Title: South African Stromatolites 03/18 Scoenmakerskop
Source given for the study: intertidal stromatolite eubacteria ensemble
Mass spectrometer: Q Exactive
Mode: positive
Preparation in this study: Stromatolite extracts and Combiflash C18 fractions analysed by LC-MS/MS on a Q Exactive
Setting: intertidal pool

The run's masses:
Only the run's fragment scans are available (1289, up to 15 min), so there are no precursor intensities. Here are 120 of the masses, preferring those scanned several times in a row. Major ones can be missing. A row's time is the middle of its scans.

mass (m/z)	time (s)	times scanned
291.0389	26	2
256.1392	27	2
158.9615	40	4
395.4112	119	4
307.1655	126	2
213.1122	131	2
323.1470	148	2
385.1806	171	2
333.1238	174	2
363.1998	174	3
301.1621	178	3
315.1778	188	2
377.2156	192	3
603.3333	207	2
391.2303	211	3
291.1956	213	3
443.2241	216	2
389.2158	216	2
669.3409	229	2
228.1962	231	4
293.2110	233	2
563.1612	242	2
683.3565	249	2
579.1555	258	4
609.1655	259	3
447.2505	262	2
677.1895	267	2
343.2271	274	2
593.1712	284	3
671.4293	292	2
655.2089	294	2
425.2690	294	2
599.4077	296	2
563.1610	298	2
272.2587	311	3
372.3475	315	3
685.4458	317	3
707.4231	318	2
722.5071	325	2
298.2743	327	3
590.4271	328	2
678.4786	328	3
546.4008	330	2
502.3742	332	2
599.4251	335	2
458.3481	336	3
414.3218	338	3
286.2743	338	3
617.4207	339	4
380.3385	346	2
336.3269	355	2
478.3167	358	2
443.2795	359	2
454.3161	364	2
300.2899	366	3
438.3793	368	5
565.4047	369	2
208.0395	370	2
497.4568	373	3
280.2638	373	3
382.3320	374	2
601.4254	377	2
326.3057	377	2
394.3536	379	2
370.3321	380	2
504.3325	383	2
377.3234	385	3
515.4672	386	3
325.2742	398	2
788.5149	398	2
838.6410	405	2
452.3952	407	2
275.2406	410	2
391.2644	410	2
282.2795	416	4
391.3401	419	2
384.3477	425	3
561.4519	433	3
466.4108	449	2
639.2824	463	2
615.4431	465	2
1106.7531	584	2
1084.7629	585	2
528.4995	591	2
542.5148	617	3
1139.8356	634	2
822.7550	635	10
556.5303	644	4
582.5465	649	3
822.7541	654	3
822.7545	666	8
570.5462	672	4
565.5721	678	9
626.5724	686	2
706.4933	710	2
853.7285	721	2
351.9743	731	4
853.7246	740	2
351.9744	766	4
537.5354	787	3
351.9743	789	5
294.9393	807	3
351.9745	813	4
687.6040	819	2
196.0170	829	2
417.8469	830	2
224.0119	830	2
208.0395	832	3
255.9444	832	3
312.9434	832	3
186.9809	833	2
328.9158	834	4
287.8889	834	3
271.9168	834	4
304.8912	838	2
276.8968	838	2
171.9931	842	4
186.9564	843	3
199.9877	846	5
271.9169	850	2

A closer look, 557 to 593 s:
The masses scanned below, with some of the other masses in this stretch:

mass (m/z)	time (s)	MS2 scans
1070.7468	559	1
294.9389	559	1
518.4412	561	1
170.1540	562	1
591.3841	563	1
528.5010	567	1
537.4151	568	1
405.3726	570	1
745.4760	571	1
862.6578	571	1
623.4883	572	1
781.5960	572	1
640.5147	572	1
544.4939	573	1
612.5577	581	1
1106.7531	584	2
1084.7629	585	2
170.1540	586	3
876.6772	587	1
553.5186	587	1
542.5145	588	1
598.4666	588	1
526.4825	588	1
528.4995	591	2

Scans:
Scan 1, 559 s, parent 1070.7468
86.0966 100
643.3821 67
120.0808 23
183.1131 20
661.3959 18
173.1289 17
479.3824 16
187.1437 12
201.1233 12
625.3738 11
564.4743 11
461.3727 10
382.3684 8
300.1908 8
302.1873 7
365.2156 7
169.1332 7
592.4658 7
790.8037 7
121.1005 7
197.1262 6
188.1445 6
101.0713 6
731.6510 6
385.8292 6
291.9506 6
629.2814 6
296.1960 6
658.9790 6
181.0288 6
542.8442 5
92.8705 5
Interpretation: Fragments with one fitting formula: 173.1289 C8H17N2O2+, 121.1005 C9H13+, 120.0808 C8H10N+, 101.0713 C4H9N2O+, 86.0966 C5H12N+. Possible markers: 120.0808 (phenylalanine immonium), 86.0966 (leucine or isoleucine immonium).

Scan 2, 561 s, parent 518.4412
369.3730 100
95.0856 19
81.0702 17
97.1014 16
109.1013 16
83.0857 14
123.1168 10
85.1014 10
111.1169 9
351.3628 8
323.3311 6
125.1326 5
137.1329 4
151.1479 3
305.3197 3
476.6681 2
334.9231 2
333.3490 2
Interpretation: Ion C29H60NO6+, likely [M+NH4]+ of C29H56O6; structure open.
Peaks:
81.0702: C6H9+
83.0857: C6H11+
85.1014: C6H13+
95.0856: C7H11+
97.1014: C7H13+
109.1013: C8H13+
111.1169: C8H15+
123.1168: C9H15+
125.1326: C9H17+
137.1329: C10H17+
323.3311: C22H43O+
351.3628: C24H47O+
369.3730: C24H49O2+

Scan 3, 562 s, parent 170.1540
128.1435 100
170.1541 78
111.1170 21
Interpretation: Ion C10H20NO+, likely [M+H]+ of C10H19NO; structure open.
Peaks:
111.1170: C8H15+ (loss of C2H5NO)
128.1435: C8H18N+ (loss of C2H2O)
170.1541: precursor

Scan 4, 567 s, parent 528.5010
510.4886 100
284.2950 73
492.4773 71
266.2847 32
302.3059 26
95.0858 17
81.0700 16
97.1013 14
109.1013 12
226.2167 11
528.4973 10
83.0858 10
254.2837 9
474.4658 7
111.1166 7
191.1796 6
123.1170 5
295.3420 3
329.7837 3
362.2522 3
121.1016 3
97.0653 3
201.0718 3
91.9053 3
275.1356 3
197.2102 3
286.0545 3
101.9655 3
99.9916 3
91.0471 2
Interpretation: Ion C32H66NO4+, likely [M+H]+ of C32H65NO4; structure open. Class: Sphingolipids.
Peaks:
81.0700: C6H9+
83.0858: C6H11+
95.0858: C7H11+
97.1013: C7H13+
109.1013: C8H13+
111.1166: C8H15+
123.1170: C9H15+
191.1796: C14H23+
226.2167: C14H28NO+
254.2837: C17H36N+
266.2847: C18H36N+
284.2950: C18H38NO+
302.3059: C18H40NO2+
474.4658: C32H60NO+ (loss of 3 H2O)
492.4773: C32H62NO2+ (loss of 2 H2O)
510.4886: C32H64NO3+ (loss of H2O)
528.4973: precursor

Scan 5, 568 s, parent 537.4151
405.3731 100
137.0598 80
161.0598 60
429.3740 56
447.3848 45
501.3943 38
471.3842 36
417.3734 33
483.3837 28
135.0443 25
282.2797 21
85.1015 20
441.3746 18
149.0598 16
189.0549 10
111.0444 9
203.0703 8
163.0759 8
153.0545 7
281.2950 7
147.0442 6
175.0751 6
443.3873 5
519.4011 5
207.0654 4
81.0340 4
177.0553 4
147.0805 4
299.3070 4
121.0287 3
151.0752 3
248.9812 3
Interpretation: Ion C32H57O6+, likely [M+H]+ of C32H56O6; structure open.
Peaks:
81.0340: C5H5O+
85.1015: C6H13+
111.0444: C6H7O2+
135.0443: C8H7O2+
137.0598: C8H9O2+
147.0442: C9H7O2+
149.0598: C9H9O2+
153.0545: C8H9O3+
161.0598: C10H9O2+
163.0759: C10H11O2+
175.0751: C11H11O2+
177.0553: C10H9O3+
189.0549: C11H9O3+
203.0703: C12H11O3+
207.0654: C11H11O4+
405.3731: C27H49O2+
417.3734: C28H49O2+
429.3740: C29H49O2+
441.3746: C30H49O2+
443.3873: C30H51O2+ (loss of C2H6O4)
447.3848: C29H51O3+ (loss of C3H6O3)
471.3842: C31H51O3+
483.3837: C32H51O3+ (loss of 3 H2O)
501.3943: C32H53O4+ (loss of 2 H2O)

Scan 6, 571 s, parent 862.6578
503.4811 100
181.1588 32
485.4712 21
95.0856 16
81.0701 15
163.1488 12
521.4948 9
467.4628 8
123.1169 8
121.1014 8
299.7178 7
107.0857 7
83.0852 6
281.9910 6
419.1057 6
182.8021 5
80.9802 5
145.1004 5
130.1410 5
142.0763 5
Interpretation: Fragments with one fitting formula: 163.1488 C12H19+, 123.1169 C9H15+, 121.1014 C9H13+, 107.0857 C8H11+, 95.0856 C7H11+, 83.0852 C6H11+, 81.0701 C6H9+.

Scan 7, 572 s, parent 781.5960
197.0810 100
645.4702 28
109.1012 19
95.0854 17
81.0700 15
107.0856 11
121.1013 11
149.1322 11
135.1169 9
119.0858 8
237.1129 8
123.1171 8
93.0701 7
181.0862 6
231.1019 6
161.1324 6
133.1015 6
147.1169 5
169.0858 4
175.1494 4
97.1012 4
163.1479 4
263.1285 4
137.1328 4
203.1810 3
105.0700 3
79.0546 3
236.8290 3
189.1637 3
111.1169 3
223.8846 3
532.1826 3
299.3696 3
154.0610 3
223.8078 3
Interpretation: Fragments with one fitting formula: 161.1324 C12H17+, 149.1322 C11H17+, 147.1169 C11H15+, 135.1169 C10H15+, 133.1015 C10H13+, 123.1171 C9H15+, 121.1013 C9H13+, 119.0858 C9H11+, 109.1012 C8H13+, 107.0856 C8H11+, 95.0854 C7H11+, 93.0701 C7H9+, 81.0700 C6H9+.

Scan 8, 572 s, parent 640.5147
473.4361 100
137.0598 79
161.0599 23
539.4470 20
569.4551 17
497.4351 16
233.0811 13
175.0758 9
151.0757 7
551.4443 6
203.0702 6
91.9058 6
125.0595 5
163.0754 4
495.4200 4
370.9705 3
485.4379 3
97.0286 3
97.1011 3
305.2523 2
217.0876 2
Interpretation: Ion C37H70NO7+, likely [M+NH4]+ of C37H66O7; structure open.
Peaks:
125.0595: C7H9O2+
137.0598: C8H9O2+
151.0757: C9H11O2+
161.0599: C10H9O2+
163.0754: C10H11O2+
175.0758: C11H11O2+
203.0702: C12H11O3+
233.0811: C13H13O4+
473.4361: C32H57O2+
497.4351: C34H57O2+
539.4470: C36H59O3+
551.4443: C37H59O3+
569.4551: C37H61O4+

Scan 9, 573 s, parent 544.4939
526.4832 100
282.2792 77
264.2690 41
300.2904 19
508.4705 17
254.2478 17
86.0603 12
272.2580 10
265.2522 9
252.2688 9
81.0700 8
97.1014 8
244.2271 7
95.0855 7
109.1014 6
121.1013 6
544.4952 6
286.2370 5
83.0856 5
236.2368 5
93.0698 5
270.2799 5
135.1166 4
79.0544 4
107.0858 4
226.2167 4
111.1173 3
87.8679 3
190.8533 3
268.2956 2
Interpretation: A weak lead: Cer 32:0;O4, C32H65NO5, [M+H]+.
Peaks:
79.0544: C6H7+
81.0700: C6H9+
83.0856: C6H11+
86.0603: C4H8NO+
93.0698: C7H9+
95.0855: C7H11+
97.1014: C7H13+
109.1014: C8H13+
121.1013: C9H13+
135.1166: C10H15+
236.2368: C16H30N+
244.2271: C14H30NO2+
252.2688: C17H34N+
254.2478: C16H32NO+
264.2690: C18H34N+
265.2522: C18H33O+
270.2799: C17H36NO+
272.2580: C16H34NO2+
282.2792: C18H36NO+
286.2370: C16H32NO3+
300.2904: C18H38NO2+
526.4832: C32H64NO4+ (loss of H2O)
544.4952: precursor

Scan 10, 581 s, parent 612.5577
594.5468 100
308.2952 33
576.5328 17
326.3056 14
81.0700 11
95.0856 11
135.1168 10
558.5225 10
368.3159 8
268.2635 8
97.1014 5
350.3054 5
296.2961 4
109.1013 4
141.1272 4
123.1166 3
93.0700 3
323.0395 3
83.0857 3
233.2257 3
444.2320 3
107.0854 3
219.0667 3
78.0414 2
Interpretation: Lipid Cer 37:1;O4 (C37H73NO5, [M+H]+); chains and positions are not fixed.
Peaks:
81.0700: C6H9+
95.0856: C7H11+
97.1014: C7H13+
109.1013: C8H13+
135.1168: C10H15+
268.2635: C17H34NO+
296.2961: C19H38NO+
308.2952: C20H38NO+
326.3056: C20H40NO2+
368.3159: C22H42NO3+
594.5468: C37H72NO4+ (loss of H2O)

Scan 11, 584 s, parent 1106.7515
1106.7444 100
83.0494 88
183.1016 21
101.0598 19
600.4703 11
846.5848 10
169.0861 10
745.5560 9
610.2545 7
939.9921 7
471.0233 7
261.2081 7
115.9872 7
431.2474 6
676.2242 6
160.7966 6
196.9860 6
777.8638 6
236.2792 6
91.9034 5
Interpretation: Fragments with one fitting formula: 101.0598 C5H9O2+, 83.0494 C5H7O+.

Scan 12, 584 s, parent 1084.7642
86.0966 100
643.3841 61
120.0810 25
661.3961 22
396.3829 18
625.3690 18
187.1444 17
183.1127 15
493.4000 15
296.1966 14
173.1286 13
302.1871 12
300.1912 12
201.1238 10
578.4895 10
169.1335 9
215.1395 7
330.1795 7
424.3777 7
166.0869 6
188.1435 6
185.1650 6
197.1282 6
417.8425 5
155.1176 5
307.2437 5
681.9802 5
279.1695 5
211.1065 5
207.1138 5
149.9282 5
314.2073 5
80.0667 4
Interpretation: Fragments with one fitting formula: 173.1286 C8H17N2O2+, 166.0869 C9H12NO2+, 120.0810 C8H10N+, 86.0966 C5H12N+. Possible markers: 120.0810 (phenylalanine immonium), 86.0966 (leucine or isoleucine immonium).

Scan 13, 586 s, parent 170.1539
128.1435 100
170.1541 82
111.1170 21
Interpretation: Ion C10H20NO+, likely [M+H]+ of C10H19NO; structure open.
Peaks:
111.1170: C8H15+ (loss of C2H5NO)
128.1435: C8H18N+ (loss of C2H2O)
170.1541: precursor

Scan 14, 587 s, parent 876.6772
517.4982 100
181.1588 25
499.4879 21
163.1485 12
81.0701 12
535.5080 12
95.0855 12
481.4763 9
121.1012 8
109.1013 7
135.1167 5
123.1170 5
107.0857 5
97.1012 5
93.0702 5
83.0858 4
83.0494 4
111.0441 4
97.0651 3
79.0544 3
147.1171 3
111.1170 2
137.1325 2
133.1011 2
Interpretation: Fragments with one fitting formula: 163.1485 C12H19+, 135.1167 C10H15+, 123.1170 C9H15+, 121.1012 C9H13+, 109.1013 C8H13+, 95.0855 C7H11+, 81.0701 C6H9+.

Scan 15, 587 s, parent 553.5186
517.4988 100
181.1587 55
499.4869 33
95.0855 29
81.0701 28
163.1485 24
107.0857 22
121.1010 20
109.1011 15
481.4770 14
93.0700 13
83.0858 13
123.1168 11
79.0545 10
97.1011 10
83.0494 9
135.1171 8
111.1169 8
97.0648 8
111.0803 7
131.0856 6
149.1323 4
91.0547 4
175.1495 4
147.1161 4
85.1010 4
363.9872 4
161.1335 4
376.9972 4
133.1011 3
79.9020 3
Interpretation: Ion formula probably C35H69O4+.
Peaks:
79.0545: C6H7+
81.0701: C6H9+
83.0494: C5H7O+
83.0858: C6H11+
85.1010: C6H13+
91.0547: C7H7+
93.0700: C7H9+
95.0855: C7H11+
97.0648: C6H9O+
97.1011: C7H13+
107.0857: C8H11+
109.1011: C8H13+
111.0803: C7H11O+
111.1169: C8H15+
121.1010: C9H13+
123.1168: C9H15+
131.0856: C10H11+
135.1171: C10H15+
147.1161: C11H15+
149.1323: C11H17+
163.1485: C12H19+
181.1587: C12H21O+
481.4770: C35H61+
499.4869: C35H63O+ (loss of 3 H2O)
517.4988: C35H65O2+ (loss of 2 H2O)

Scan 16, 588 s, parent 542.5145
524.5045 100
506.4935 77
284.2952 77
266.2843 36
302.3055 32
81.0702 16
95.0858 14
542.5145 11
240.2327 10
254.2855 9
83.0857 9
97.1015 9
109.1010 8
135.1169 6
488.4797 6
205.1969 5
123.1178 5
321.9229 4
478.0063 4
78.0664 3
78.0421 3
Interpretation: Ion C33H68NO4+, likely [M+H]+ of C33H67NO4; structure open.
Peaks:
81.0702: C6H9+
83.0857: C6H11+
95.0858: C7H11+
97.1015: C7H13+
109.1010: C8H13+
123.1178: C9H15+
135.1169: C10H15+
240.2327: C15H30NO+
254.2855: C17H36N+
266.2843: C18H36N+
284.2952: C18H38NO+
302.3055: C18H40NO2+
506.4935: C33H64NO2+ (loss of 2 H2O)
524.5045: C33H66NO3+ (loss of H2O)
542.5145: precursor

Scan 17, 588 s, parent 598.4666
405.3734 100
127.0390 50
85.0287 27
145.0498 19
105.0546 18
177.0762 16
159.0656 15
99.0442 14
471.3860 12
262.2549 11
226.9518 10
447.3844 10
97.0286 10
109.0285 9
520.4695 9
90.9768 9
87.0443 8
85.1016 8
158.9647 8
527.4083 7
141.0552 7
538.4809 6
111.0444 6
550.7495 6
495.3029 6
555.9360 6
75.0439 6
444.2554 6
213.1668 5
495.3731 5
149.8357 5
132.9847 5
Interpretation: Fragments with one fitting formula: 145.0498 C6H9O4+, 141.0552 C7H9O3+, 127.0390 C6H7O3+, 111.0444 C6H7O2+, 109.0285 C6H5O2+, 105.0546 C4H9O3+, 99.0442 C5H7O2+, 97.0286 C5H5O2+, 87.0443 C4H7O2+, 85.1016 C6H13+, 85.0287 C4H5O2+, 75.0439 C3H7O2+.

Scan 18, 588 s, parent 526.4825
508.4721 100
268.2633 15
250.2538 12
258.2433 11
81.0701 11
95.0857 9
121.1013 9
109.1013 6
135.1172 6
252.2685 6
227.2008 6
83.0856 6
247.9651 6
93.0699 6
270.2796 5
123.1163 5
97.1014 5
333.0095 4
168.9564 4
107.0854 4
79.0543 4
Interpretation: Composition C32H64NO4+; not identified further.
Peaks:
79.0543: C6H7+
81.0701: C6H9+
83.0856: C6H11+
93.0699: C7H9+
95.0857: C7H11+
97.1014: C7H13+
107.0854: C8H11+
109.1013: C8H13+
121.1013: C9H13+
123.1163: C9H15+
135.1172: C10H15+
227.2008: C14H27O2+
250.2538: C17H32N+
252.2685: C17H34N+
258.2433: C15H32NO2+
268.2633: C17H34NO+
270.2796: C17H36NO+
508.4721: C32H62NO3+ (loss of H2O)

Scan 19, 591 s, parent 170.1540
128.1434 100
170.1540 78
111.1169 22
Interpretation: Ion C10H20NO+, likely [M+H]+ of C10H19NO; structure open.
Peaks:
111.1169: C8H15+ (loss of C2H5NO)
128.1434: C8H18N+ (loss of C2H2O)
170.1540: precursor

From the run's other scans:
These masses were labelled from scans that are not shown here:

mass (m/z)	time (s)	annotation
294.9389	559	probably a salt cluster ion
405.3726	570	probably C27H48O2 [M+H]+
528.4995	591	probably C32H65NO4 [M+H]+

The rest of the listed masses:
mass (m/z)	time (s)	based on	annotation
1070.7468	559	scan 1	no label
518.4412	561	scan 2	probably C29H56O6 [M+NH4]+
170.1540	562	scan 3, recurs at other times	probably C10H19NO [M+H]+ (perhaps background, or a peak's tail)
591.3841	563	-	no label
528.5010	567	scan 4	probably C32H65NO4 [M+H]+
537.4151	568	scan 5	probably C32H56O6 [M+H]+
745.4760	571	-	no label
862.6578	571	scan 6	no label
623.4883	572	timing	probably [M+H]+ of the molecule that gives 640.5147 (C37H66O7)
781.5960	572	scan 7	no label
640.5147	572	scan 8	probably C37H66O7 [M+NH4]+
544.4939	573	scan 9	tentatively Cer 32:0;O4, C32H65NO5 [M+H]+
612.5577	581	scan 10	Cer 37:1;O4, C37H73NO5 [M+H]+
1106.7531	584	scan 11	no label
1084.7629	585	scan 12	no label
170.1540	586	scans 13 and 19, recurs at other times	probably C10H19NO [M+H]+ (perhaps background, or a peak's tail)
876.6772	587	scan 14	no label
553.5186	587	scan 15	tentatively C35H69O4+
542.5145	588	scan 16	probably C33H67NO4 [M+H]+
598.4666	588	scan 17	no label
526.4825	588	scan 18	C32H64NO4+

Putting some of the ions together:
- At 572 s, 2 masses probably come from one molecule, C37H66O7: 640.5147 [M+NH4]+ and 623.4883 [M+H]+.